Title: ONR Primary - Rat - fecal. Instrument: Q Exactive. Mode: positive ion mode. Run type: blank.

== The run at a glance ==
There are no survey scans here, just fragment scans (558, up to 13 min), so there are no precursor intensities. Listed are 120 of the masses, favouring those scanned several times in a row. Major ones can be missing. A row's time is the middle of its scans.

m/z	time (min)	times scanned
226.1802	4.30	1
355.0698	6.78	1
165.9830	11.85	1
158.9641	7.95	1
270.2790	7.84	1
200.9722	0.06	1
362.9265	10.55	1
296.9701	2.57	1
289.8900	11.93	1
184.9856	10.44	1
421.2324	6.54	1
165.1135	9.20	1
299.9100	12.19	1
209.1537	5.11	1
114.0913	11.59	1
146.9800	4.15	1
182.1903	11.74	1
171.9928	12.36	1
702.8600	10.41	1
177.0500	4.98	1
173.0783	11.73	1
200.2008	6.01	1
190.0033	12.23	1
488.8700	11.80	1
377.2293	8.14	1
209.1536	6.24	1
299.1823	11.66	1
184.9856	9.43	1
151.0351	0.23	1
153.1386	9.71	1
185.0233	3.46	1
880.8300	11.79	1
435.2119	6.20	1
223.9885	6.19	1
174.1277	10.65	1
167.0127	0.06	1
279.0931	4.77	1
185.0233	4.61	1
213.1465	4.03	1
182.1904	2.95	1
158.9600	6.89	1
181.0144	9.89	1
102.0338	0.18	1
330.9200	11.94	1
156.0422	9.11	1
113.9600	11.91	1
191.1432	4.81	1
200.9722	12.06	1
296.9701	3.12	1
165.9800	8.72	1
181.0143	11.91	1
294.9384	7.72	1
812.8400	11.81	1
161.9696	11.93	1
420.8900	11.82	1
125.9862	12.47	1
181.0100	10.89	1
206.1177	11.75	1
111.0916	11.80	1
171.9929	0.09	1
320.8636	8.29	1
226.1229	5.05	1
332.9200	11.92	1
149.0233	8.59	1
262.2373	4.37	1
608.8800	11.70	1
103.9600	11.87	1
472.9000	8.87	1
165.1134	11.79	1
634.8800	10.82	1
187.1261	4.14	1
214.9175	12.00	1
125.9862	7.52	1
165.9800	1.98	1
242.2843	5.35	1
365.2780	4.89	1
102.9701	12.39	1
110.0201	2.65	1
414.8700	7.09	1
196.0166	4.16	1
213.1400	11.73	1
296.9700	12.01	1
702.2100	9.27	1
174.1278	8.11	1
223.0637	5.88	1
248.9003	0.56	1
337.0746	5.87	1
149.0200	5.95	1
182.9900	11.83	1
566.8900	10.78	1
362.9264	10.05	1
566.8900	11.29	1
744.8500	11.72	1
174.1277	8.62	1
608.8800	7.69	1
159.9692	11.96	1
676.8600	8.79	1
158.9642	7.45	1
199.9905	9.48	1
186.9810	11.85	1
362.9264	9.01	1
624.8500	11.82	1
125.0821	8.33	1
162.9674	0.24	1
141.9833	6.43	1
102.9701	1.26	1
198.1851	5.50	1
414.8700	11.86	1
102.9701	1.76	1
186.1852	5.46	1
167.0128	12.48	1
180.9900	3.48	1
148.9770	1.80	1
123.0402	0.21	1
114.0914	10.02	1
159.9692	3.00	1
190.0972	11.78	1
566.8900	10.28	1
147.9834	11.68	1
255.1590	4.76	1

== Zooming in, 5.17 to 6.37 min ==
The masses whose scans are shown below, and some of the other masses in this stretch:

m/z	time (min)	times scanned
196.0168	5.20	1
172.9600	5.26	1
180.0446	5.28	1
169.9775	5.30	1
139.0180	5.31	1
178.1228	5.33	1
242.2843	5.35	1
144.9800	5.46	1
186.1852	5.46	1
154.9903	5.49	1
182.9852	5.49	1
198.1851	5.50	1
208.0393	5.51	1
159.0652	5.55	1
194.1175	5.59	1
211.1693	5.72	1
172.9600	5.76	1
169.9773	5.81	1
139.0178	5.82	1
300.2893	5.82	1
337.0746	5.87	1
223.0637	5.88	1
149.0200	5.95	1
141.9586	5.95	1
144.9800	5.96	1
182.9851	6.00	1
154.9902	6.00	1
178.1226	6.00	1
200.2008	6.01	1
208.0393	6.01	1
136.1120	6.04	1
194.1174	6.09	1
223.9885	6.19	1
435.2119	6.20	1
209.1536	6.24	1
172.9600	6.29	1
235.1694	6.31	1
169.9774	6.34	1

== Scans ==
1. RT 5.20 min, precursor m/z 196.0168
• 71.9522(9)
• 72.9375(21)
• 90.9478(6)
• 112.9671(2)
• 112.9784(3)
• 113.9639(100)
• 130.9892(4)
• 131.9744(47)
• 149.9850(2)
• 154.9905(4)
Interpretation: Reads as inorganic or metal-containing ion.

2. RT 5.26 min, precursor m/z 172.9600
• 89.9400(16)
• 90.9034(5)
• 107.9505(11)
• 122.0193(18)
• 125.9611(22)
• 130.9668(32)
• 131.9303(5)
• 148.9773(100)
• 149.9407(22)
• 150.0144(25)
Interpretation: Reads as inorganic or metal-containing ion.

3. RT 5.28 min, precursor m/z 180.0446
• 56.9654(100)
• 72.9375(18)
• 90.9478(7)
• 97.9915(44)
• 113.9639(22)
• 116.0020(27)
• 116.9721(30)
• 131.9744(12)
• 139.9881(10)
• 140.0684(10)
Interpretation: Likely calcium adduct ion: CaC6H10N3O+.

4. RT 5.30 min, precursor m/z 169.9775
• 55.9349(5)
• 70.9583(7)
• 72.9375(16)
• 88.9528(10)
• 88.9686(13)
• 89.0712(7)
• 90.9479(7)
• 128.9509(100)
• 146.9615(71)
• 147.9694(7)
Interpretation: Reads as inorganic or metal-containing ion.

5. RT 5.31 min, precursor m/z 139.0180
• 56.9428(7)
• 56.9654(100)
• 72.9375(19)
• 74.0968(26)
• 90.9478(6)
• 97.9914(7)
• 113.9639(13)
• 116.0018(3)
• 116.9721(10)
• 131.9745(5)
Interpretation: Reads as inorganic or metal-containing ion.

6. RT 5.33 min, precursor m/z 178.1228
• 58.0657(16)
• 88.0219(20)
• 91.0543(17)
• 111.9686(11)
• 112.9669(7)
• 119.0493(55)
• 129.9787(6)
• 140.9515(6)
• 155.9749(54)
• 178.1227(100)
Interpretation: The ion is C11H16NO+.

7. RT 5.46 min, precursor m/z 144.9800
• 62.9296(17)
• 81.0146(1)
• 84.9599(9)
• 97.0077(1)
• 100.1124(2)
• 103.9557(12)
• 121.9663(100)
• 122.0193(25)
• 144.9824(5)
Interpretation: Reads as inorganic or metal-containing ion.

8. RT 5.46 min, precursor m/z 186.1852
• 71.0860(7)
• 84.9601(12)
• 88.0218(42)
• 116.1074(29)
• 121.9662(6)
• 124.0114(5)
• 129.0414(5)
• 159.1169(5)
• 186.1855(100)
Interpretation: The ion is C11H24NO+. This scan alone may not settle the call.

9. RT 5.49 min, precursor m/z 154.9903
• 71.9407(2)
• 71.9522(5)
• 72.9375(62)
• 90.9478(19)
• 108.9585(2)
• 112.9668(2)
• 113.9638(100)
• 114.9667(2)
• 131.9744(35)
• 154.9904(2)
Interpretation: Reads as inorganic or metal-containing ion.

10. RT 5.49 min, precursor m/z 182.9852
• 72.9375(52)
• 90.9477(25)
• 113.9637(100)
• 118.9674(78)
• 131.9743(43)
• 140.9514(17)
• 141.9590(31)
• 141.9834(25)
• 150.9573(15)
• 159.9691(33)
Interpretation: Reads as inorganic or metal-containing ion.

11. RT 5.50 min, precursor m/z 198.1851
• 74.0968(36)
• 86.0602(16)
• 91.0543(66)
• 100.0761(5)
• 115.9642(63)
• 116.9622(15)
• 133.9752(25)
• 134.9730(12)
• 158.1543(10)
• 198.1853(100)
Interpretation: Best ion formula, uncertain: C12H24NO+.
Peak assignments: m/z 74.0968 C4H12N+; m/z 86.0602 C4H8NO+; m/z 91.0543 C7H7+; m/z 100.0761 C5H10NO+; m/z 158.1543 C9H20NO+; m/z 198.1853 C12H24NO+ (precursor)

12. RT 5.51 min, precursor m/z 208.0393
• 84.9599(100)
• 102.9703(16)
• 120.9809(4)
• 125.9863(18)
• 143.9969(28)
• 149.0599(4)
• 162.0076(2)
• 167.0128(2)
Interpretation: Likely calcium adduct ion: CaC7H10N3O2+.

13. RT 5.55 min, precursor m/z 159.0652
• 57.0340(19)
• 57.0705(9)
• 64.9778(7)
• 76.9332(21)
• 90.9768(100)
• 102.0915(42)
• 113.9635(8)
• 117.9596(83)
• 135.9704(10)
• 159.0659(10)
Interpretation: Best ion formula, uncertain: C7H11O4+. Some main peaks are unassigned, so the spectrum may be mixed.

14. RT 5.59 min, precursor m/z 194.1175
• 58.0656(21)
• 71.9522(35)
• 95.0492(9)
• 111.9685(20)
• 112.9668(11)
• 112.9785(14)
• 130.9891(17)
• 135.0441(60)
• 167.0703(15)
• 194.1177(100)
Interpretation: Likely formula C11H16NO2 ([M]+, ion C11H16NO2+).

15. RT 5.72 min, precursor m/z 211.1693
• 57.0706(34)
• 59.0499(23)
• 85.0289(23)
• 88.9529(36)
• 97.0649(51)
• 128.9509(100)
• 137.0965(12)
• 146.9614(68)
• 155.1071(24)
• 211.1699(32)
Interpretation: Likely formula C13H22O2 ([M+H]+, ion C13H23O2+). Some main peaks are unassigned, so the spectrum may be mixed.

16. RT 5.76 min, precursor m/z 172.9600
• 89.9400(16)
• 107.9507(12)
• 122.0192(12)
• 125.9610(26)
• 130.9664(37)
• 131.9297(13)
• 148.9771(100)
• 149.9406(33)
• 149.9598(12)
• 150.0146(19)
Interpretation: Reads as inorganic or metal-containing ion.

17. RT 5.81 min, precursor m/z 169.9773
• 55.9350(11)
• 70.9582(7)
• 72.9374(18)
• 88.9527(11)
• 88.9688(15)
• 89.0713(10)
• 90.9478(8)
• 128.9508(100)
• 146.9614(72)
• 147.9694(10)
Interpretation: Reads as inorganic or metal-containing ion.

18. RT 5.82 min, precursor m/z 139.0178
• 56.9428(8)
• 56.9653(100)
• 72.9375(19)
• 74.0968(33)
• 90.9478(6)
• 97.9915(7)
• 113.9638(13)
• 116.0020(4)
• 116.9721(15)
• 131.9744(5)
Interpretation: Reads as inorganic or metal-containing ion.

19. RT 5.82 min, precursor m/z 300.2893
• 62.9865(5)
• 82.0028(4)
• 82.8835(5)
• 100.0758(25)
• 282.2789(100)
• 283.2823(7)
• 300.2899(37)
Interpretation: Tentatively the lipid SPB 18:1;O2 (C18H37NO2, [M+H]+).
Peak assignments: m/z 100.0758 C5H10NO+; m/z 282.2789 C18H36NO+; m/z 300.2899 C18H38NO2+ (precursor)

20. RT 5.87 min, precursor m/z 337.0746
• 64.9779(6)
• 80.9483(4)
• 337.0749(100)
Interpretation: Reads as siloxane background ion. This scan alone may not settle the call.

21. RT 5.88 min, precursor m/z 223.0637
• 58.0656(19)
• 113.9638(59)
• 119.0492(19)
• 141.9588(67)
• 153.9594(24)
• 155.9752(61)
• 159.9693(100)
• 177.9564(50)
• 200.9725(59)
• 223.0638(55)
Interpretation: Reads as inorganic or metal-containing ion.

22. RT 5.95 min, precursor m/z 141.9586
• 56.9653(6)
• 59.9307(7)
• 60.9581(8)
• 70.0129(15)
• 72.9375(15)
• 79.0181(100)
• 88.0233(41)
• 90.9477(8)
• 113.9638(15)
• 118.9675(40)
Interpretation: Reads as inorganic or metal-containing ion.

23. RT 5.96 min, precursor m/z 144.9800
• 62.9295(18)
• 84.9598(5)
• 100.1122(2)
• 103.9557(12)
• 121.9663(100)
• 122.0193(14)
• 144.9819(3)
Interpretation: Reads as inorganic or metal-containing ion.

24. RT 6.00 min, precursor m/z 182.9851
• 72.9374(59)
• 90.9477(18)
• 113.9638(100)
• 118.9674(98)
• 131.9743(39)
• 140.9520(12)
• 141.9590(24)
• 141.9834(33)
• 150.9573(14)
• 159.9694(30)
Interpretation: Reads as inorganic or metal-containing ion.

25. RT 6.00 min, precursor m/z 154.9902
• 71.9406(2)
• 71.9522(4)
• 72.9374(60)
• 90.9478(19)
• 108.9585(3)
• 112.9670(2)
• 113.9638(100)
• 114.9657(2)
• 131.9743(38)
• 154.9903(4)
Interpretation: Reads as inorganic or metal-containing ion.

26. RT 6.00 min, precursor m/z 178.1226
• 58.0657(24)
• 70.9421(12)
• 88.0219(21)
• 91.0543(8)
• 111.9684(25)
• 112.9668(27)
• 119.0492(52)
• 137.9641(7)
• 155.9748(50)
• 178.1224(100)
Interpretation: Best ion formula, uncertain: C11H16NO+.

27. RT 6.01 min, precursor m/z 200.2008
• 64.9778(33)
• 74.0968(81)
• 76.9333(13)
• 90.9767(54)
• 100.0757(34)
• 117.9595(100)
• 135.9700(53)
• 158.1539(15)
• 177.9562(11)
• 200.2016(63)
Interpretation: Likely formula C12H25NO ([M+H]+, ion C12H26NO+). Some main peaks are unassigned, so the spectrum may be mixed.

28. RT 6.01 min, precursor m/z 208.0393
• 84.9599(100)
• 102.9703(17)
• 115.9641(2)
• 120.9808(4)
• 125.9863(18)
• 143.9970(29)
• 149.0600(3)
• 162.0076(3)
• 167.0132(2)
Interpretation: Likely calcium adduct ion: CaC7H10N3O2+.

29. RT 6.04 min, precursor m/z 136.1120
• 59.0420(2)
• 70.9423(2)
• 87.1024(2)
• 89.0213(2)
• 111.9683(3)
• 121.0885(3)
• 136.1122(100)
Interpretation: The ion is C9H14N+.

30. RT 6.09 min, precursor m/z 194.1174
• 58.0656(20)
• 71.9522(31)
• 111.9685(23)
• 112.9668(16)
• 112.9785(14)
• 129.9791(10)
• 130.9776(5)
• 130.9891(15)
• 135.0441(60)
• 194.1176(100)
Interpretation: Likely formula C11H16NO2 ([M]+, ion C11H16NO2+).

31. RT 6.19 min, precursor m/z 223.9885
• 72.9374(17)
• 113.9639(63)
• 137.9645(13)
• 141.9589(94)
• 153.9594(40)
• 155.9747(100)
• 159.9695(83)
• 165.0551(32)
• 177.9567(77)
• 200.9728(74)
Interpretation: Reads as inorganic or metal-containing ion.

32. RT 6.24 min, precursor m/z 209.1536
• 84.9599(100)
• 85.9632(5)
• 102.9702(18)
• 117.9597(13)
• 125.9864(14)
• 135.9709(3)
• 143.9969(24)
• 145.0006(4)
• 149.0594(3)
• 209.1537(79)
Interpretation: The ion is C13H21O2+. This scan alone may not settle the call. Some main peaks are unassigned, so the spectrum may be mixed.

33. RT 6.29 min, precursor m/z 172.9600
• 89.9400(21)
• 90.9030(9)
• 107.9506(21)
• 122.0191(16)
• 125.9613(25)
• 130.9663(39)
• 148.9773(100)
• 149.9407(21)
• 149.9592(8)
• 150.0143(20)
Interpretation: Reads as inorganic or metal-containing ion.

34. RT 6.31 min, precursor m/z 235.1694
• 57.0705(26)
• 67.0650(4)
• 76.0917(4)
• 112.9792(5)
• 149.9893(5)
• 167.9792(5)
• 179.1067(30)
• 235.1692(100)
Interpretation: [M+H]+ of C15H22O2; a weak lead is 3,5-Ditert-butyl-4-hydroxybenzaldehyde, CC(C)(C)c1cc(C=O)cc(C(C)(C)C)c1O or something close to it.
Peak assignments: m/z 57.0705 C4H9+; m/z 179.1067 C11H15O2+; m/z 235.1692 C15H23O2+ (precursor)
Ranked candidates for C15H22O2 [M+H]+: 0.48 3,5-Ditert-butyl-4-hydroxybenzaldehyde, CC(C)(C)c1cc(C=O)cc(C(C)(C)C)c1O; 0.12 3,5-Di-tert-butylsalicylaldehyde, CC(C)(C)c1cc(C=O)c(O)c(C(C)(C)C)c1; 0.04 6-tert-butyl-2,2-dimethyl-3,4-dihydrochromen-7-ol, CC1(C)CCc2cc(C(C)(C)C)c(O)cc2O1; 0.36 other

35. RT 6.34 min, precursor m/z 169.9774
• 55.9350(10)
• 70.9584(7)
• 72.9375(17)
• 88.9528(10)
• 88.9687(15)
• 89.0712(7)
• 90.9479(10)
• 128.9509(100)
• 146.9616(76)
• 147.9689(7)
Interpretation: Reads as inorganic or metal-containing ion.

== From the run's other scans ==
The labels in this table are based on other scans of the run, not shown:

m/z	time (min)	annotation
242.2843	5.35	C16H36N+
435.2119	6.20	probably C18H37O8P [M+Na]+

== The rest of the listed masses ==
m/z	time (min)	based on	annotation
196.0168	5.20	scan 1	probably an inorganic or metal-containing ion
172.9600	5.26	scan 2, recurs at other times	probably an inorganic or metal-containing ion (perhaps background, or a peak's tail)
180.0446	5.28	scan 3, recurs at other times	probably a calcium adduct ion (perhaps background, or a peak's tail)
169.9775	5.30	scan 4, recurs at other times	probably an inorganic or metal-containing ion (perhaps background, or a peak's tail)
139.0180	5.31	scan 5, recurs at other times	probably an inorganic or metal-containing ion (perhaps background, or a peak's tail)
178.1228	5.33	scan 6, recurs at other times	probably C11H16NO+ (perhaps background, or a peak's tail)
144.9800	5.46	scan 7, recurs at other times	probably an inorganic or metal-containing ion (perhaps background, or a peak's tail)
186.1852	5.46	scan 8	probably C11H24NO+
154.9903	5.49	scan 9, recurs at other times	probably an inorganic or metal-containing ion (perhaps background, or a peak's tail)
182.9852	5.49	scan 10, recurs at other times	probably an inorganic or metal-containing ion (perhaps background, or a peak's tail)
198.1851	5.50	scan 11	tentatively C12H24NO+
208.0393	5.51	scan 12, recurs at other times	probably a calcium adduct ion (perhaps background, or a peak's tail)
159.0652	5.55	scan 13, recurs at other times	tentatively C7H11O4+ (the spectrum may be mixed) (perhaps background, or a peak's tail)
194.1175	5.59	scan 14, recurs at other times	probably C11H16NO2 [M]+ (perhaps background, or a peak's tail)
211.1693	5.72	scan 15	probably C13H22O2 [M+H]+ (the spectrum may be mixed)
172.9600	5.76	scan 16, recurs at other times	probably an inorganic or metal-containing ion (perhaps background, or a peak's tail)
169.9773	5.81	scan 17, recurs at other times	probably an inorganic or metal-containing ion (perhaps background, or a peak's tail)
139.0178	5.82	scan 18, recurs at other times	probably an inorganic or metal-containing ion (perhaps background, or a peak's tail)
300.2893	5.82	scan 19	tentatively SPB 18:1;O2, C18H37NO2 [M+H]+
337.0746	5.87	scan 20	probably a siloxane background ion
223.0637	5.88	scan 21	probably an inorganic or metal-containing ion
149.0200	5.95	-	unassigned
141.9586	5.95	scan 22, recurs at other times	probably an inorganic or metal-containing ion (perhaps background, or a peak's tail)
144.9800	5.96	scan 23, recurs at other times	probably an inorganic or metal-containing ion (perhaps background, or a peak's tail)
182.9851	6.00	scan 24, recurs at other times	probably an inorganic or metal-containing ion (perhaps background, or a peak's tail)
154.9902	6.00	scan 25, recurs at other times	probably an inorganic or metal-containing ion (perhaps background, or a peak's tail)
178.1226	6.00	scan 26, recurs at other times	tentatively C11H16NO+ (perhaps background, or a peak's tail)
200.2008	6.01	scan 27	probably C12H25NO [M+H]+ (the spectrum may be mixed)
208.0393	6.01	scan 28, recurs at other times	probably a calcium adduct ion (perhaps background, or a peak's tail)
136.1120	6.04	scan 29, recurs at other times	probably C9H14N+ (perhaps background, or a peak's tail)
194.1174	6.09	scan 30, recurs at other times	probably C11H16NO2 [M]+ (perhaps background, or a peak's tail)
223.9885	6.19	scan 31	probably an inorganic or metal-containing ion
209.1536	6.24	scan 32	probably C13H21O2+ (the spectrum may be mixed)
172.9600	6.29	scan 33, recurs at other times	probably an inorganic or metal-containing ion (perhaps background, or a peak's tail)
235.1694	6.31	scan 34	tentatively 3,5-Ditert-butyl-4-hydroxybenzaldehyde or an isomer, C15H22O2 [M+H]+, usually a lab contaminant
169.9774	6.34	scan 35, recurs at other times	probably an inorganic or metal-containing ion (perhaps background, or a peak's tail)